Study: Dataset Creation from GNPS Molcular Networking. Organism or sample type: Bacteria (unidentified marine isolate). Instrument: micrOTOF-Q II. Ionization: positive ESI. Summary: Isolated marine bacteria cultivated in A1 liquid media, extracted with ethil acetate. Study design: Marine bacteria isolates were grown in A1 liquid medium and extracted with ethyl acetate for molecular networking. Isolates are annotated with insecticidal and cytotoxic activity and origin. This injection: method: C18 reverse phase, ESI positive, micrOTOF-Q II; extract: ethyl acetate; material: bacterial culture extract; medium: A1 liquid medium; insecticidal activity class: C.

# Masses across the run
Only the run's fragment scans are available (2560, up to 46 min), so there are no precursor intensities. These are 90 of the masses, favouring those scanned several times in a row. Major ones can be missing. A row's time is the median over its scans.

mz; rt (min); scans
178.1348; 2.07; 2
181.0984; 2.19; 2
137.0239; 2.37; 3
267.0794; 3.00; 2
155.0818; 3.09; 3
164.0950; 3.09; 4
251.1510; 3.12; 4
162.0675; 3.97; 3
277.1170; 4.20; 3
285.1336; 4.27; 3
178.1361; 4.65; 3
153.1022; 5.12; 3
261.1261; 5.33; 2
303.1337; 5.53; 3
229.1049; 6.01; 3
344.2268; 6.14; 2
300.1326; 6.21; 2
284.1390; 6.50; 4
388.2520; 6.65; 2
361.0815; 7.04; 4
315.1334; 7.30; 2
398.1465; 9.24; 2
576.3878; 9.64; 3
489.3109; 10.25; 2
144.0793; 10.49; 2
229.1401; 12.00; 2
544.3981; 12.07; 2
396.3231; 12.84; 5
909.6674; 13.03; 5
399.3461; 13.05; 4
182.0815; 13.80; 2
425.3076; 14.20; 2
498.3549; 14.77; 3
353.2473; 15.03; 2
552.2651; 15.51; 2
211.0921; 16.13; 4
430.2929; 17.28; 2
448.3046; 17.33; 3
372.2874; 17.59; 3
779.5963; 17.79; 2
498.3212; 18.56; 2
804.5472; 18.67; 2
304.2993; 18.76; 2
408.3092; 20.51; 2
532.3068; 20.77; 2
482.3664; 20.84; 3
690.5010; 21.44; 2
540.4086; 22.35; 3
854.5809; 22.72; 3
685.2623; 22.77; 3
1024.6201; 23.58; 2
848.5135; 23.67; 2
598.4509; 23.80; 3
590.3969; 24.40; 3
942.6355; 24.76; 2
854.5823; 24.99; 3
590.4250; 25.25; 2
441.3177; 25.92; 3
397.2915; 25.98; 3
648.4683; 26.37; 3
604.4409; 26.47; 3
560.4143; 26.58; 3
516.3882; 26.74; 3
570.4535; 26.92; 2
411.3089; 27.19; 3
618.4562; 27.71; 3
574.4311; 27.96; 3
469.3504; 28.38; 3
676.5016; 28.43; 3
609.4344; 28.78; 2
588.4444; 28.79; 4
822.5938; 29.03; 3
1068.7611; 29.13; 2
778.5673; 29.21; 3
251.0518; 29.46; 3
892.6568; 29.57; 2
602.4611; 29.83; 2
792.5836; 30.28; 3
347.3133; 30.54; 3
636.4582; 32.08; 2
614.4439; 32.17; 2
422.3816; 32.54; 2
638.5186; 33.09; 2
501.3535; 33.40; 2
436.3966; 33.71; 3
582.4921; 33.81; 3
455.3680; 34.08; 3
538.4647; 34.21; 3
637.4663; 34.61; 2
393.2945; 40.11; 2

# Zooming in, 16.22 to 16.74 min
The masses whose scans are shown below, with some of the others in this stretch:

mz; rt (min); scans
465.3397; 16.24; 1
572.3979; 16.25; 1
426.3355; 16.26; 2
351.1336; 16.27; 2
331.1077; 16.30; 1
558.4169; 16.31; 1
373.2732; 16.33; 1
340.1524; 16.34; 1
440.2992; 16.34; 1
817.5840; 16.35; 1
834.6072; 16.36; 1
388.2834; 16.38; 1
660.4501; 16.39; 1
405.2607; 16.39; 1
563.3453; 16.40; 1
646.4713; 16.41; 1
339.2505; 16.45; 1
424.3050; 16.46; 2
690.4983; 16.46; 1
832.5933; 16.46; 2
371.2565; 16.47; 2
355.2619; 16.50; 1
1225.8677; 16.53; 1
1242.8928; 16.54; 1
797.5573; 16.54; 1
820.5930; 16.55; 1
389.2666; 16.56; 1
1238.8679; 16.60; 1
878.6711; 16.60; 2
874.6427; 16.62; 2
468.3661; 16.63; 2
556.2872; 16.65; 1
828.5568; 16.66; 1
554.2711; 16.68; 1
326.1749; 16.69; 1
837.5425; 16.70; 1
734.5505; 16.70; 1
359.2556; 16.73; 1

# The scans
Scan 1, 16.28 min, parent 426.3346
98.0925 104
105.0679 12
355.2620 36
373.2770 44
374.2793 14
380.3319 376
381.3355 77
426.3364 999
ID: Tentative composition C28H44NO2+.
Peaks: m/z 355.2620 C24H35O2+ (C4H9N lost) | m/z 380.3319 C27H42N+ (CH2O2 lost) | m/z 426.3364 C28H44NO2+ precursor

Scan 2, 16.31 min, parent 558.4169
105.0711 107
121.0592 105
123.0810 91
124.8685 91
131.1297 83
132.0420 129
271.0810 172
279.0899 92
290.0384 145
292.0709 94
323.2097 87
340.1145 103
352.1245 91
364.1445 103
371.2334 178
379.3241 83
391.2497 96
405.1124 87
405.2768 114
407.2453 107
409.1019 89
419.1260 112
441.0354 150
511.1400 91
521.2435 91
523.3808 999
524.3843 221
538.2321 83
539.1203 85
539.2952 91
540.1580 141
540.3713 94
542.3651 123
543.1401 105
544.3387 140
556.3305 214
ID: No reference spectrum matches. Formula: undetermined. Mass differences fit H2O + NH3 to 523.3808. Low-mass fragments fit 131.1297 C5H15N4+.

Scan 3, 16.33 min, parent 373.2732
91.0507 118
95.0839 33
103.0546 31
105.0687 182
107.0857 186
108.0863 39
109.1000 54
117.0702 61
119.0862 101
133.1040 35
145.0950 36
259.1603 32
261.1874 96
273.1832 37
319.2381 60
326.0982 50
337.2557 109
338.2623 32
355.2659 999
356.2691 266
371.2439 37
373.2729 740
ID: The ion is C24H37O3+.

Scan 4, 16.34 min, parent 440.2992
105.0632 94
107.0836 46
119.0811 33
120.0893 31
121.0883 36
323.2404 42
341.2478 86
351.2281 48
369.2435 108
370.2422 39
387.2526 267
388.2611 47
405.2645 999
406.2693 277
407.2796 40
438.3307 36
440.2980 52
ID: Tentative composition C24H42NO6+. This spectrum alone may not be enough to confirm it.
Peaks: m/z 107.0836 C8H11+ | m/z 323.2404 C16H35O6+ (C8H7N lost) | m/z 341.2478 C23H33O2+ | m/z 351.2281 C24H31O2+ | m/z 369.2435 C24H33O3+ | m/z 387.2526 C24H35O4+ (2 H2O + NH3 lost) | m/z 405.2645 C24H37O5+ (H2O + NH3 lost) | m/z 440.2980 C24H42NO6+ precursor

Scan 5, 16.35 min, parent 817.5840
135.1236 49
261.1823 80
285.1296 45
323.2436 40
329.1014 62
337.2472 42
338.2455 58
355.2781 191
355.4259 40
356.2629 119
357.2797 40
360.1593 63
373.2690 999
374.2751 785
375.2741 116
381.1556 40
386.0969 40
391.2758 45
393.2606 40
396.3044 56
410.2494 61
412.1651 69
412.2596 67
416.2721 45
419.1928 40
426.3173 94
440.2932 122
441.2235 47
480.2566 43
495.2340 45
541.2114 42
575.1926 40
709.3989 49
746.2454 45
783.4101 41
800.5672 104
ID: Tentative composition C48H81O10+.
Peaks: m/z 261.1823 C17H25O2+ | m/z 285.1296 C14H21O6+ | m/z 329.1014 C18H17O6+ | m/z 337.2472 C24H33O+ | m/z 373.2690 C24H37O3+ | m/z 393.2606 C23H37O5+

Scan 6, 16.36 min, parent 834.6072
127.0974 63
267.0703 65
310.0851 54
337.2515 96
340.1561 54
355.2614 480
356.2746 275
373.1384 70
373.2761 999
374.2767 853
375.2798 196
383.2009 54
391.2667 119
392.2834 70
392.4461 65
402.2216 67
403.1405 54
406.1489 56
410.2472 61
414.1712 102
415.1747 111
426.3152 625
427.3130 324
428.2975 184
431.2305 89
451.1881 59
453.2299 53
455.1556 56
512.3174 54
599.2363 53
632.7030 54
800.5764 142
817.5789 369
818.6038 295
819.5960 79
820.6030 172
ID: Tentative composition C48H84NO10+.
Peaks: m/z 267.0703 C9H15O9+ | m/z 310.0851 C21H12NO2+ | m/z 337.2515 C24H33O+ | m/z 355.2614 C24H35O2+ | m/z 356.2746 C20H38NO4+ | m/z 373.1384 C24H21O4+ | m/z 391.2667 C20H39O7+ | m/z 406.1489 C20H24NO8+ | m/z 415.1747 C23H27O7+ | m/z 453.2299 C27H33O6+ | m/z 512.3174 C27H46NO8+ | m/z 817.5789 C48H81O10+ (NH3 lost)

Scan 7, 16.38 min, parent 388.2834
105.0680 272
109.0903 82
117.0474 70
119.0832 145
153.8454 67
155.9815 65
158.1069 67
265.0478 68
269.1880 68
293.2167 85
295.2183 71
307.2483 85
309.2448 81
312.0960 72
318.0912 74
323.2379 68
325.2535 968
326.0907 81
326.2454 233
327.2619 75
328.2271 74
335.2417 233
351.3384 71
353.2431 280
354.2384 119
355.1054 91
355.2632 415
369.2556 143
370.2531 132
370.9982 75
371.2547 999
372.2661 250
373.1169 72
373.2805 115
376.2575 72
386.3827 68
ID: Tentative composition C24H38NO3+.
Peaks: m/z 105.0680 C8H9+ | m/z 119.0832 C9H11+ | m/z 269.1880 C19H25O+ (C5H13NO2 lost) | m/z 323.2379 C23H31O+ | m/z 325.2535 C23H33O+ (CH5NO2 lost) | m/z 326.2454 C22H32NO+ (C2H6O2 lost) | m/z 328.2271 C21H30NO2+ (C3H8O lost) | m/z 353.2431 C24H33O2+ (H2O + NH3 lost) | m/z 354.2384 C23H32NO2+ | m/z 371.2547 C24H35O3+ (NH3 lost)

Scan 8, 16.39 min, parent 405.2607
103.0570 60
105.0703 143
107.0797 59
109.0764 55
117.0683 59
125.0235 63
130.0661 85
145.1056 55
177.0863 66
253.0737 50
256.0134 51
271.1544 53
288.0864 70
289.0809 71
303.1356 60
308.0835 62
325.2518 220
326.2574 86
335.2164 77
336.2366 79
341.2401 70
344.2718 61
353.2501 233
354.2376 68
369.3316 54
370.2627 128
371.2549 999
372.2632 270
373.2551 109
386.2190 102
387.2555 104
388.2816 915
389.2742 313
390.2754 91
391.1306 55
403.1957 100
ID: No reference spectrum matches. Formula: undetermined. Low-mass fragments fit 109.0764 C6H9N2+, 107.0797 C3H11N2O2+.

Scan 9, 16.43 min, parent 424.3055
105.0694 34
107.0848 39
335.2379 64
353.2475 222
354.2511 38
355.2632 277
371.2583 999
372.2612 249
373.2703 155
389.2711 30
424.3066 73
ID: The ion is C24H42NO5+. Likely class: Steroids and steroid derivatives.
Peaks: m/z 335.2379 C24H31O+ | m/z 353.2475 C24H33O2+ | m/z 371.2583 C24H35O3+ (2 H2O + NH3 lost)

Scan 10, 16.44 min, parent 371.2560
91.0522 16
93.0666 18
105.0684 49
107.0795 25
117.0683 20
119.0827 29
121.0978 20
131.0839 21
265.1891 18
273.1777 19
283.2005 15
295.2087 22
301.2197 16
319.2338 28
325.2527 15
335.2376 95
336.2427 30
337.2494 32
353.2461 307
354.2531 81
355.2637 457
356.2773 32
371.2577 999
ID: The ion is C24H35O3+. A better scan would help confirm this.
Peaks: m/z 105.0684 C8H9+ | m/z 117.0683 C9H9+ | m/z 131.0839 C10H11+ | m/z 335.2376 C24H31O+ (2 H2O lost) | m/z 353.2461 C24H33O2+ (H2O lost) | m/z 371.2577 C24H35O3+ precursor

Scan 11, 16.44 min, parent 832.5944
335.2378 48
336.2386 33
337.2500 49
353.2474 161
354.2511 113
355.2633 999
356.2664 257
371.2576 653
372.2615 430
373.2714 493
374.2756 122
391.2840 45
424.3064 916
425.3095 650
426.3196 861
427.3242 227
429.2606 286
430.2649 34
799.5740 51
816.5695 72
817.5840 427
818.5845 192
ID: Tentative composition C48H82NO10+.
Peaks: m/z 337.2500 C24H33O+ | m/z 353.2474 C24H33O2+ | m/z 354.2511 C16H36NO7+ | m/z 355.2633 C24H35O2+ | m/z 371.2576 C24H35O3+ | m/z 373.2714 C24H37O3+ | m/z 391.2840 C24H39O4+ | m/z 424.3064 C24H42NO5+ | m/z 425.3095 C21H45O8+ | m/z 426.3196 C24H44NO5+

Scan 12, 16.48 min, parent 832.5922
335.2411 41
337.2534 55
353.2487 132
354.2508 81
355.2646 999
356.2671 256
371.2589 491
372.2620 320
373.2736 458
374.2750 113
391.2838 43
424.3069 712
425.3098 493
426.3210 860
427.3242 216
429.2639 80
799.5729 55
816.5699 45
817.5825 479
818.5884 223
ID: Tentative composition C48H82NO10+. Likely class: Steroids and steroid derivatives.
Peaks: m/z 335.2411 C17H35O6+ | m/z 354.2508 C16H36NO7+ | m/z 355.2646 C24H35O2+ | m/z 373.2736 C24H37O3+ | m/z 391.2838 C24H39O4+ | m/z 424.3069 C24H42NO5+ | m/z 425.3098 C21H45O8+ | m/z 426.3210 C24H44NO5+

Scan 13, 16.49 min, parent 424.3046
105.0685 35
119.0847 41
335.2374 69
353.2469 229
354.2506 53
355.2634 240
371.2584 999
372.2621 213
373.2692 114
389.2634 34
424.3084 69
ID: The ion is C24H42NO5+. Likely class: Steroids and steroid derivatives.
Peaks: m/z 119.0847 C9H11+ | m/z 335.2374 C24H31O+ | m/z 353.2469 C24H33O2+ | m/z 371.2584 C24H35O3+ (2 H2O + NH3 lost) | m/z 424.3084 C24H42NO5+ precursor

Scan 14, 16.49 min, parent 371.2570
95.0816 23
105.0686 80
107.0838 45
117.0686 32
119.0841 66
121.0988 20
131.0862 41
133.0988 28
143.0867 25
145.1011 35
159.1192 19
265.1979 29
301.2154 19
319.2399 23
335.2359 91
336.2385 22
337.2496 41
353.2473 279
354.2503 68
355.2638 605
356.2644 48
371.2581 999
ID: The ion is C24H35O3+. May be an in-source fragment.

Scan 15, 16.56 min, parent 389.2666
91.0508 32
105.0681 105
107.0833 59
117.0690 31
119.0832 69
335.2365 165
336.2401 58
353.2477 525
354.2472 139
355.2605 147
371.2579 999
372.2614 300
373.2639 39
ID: C24H37O4+; most likely C24H36O4 as [M+H]+. No structure assigned. Likely class: Steroids and steroid derivatives.
Peaks: m/z 105.0681 C8H9+ | m/z 107.0833 C8H11+ | m/z 119.0832 C9H11+ | m/z 335.2365 C24H31O+ (3 H2O lost) | m/z 353.2477 C24H33O2+ (2 H2O lost) | m/z 371.2579 C24H35O3+ (H2O lost)

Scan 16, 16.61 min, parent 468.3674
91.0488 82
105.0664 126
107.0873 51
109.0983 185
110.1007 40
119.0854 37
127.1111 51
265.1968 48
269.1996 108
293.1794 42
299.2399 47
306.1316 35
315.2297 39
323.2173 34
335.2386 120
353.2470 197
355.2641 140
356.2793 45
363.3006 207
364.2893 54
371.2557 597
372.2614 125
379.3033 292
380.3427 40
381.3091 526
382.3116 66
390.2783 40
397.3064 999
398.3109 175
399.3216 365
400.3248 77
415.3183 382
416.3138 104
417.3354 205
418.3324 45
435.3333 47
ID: The ion is C27H50NO5+. A better scan would help confirm this.

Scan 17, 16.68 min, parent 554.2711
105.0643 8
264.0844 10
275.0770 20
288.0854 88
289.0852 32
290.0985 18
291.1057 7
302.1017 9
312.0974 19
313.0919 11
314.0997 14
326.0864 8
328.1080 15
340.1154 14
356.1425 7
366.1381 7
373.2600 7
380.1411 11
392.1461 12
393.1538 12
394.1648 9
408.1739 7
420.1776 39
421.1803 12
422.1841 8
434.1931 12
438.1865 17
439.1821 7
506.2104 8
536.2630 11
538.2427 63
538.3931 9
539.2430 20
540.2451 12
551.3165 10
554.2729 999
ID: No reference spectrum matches. Ranked ion formulas (unconfirmed): C26H40N3O10+ 0.20; C29H41NNaO8+ 0.08.

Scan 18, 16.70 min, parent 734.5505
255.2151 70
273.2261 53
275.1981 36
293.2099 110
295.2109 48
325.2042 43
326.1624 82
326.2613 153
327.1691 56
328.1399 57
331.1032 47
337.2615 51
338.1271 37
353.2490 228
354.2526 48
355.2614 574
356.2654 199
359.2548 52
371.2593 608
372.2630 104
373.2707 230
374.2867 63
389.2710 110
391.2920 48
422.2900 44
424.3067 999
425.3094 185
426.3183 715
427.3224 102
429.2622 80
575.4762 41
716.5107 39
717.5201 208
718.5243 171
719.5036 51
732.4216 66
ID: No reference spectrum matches. Ranked ion formulas (unconfirmed): C50H72NO3+ 0.15. Mass differences fit NH3 to 717.5201.

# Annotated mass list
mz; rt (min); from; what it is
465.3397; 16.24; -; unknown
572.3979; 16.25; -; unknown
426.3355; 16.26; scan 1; tentatively C28H44NO2+
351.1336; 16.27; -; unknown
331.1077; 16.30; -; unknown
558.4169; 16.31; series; probably a PEG-type polymer or detergent, one of a series 44.026 Da apart in neutral mass
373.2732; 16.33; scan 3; probably C24H37O3+
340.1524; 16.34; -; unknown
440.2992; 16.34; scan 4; tentatively C24H42NO6+
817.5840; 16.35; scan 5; tentatively C48H81O10+
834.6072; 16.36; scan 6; tentatively C48H84NO10+
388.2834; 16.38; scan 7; tentatively C24H38NO3+
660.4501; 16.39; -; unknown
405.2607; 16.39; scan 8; unknown
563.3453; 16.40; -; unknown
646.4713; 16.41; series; probably a PEG-type polymer or detergent, one of a series 44.026 Da apart in neutral mass
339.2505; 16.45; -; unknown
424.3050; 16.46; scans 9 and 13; C24H42NO5+
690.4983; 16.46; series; probably a PEG-type polymer or detergent, one of a series 44.026 Da apart in neutral mass
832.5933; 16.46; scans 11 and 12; tentatively C48H82NO10+
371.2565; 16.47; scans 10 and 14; probably C24H35O3+
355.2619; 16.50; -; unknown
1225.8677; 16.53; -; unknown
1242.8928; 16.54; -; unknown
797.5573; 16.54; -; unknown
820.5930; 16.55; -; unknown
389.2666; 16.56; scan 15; probably C24H36O4 [M+H]+
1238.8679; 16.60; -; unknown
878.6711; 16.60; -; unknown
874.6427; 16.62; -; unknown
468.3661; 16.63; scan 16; probably C27H50NO5+
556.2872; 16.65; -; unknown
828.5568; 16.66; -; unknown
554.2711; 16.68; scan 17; unknown
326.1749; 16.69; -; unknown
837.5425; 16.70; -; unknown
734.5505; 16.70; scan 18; unknown
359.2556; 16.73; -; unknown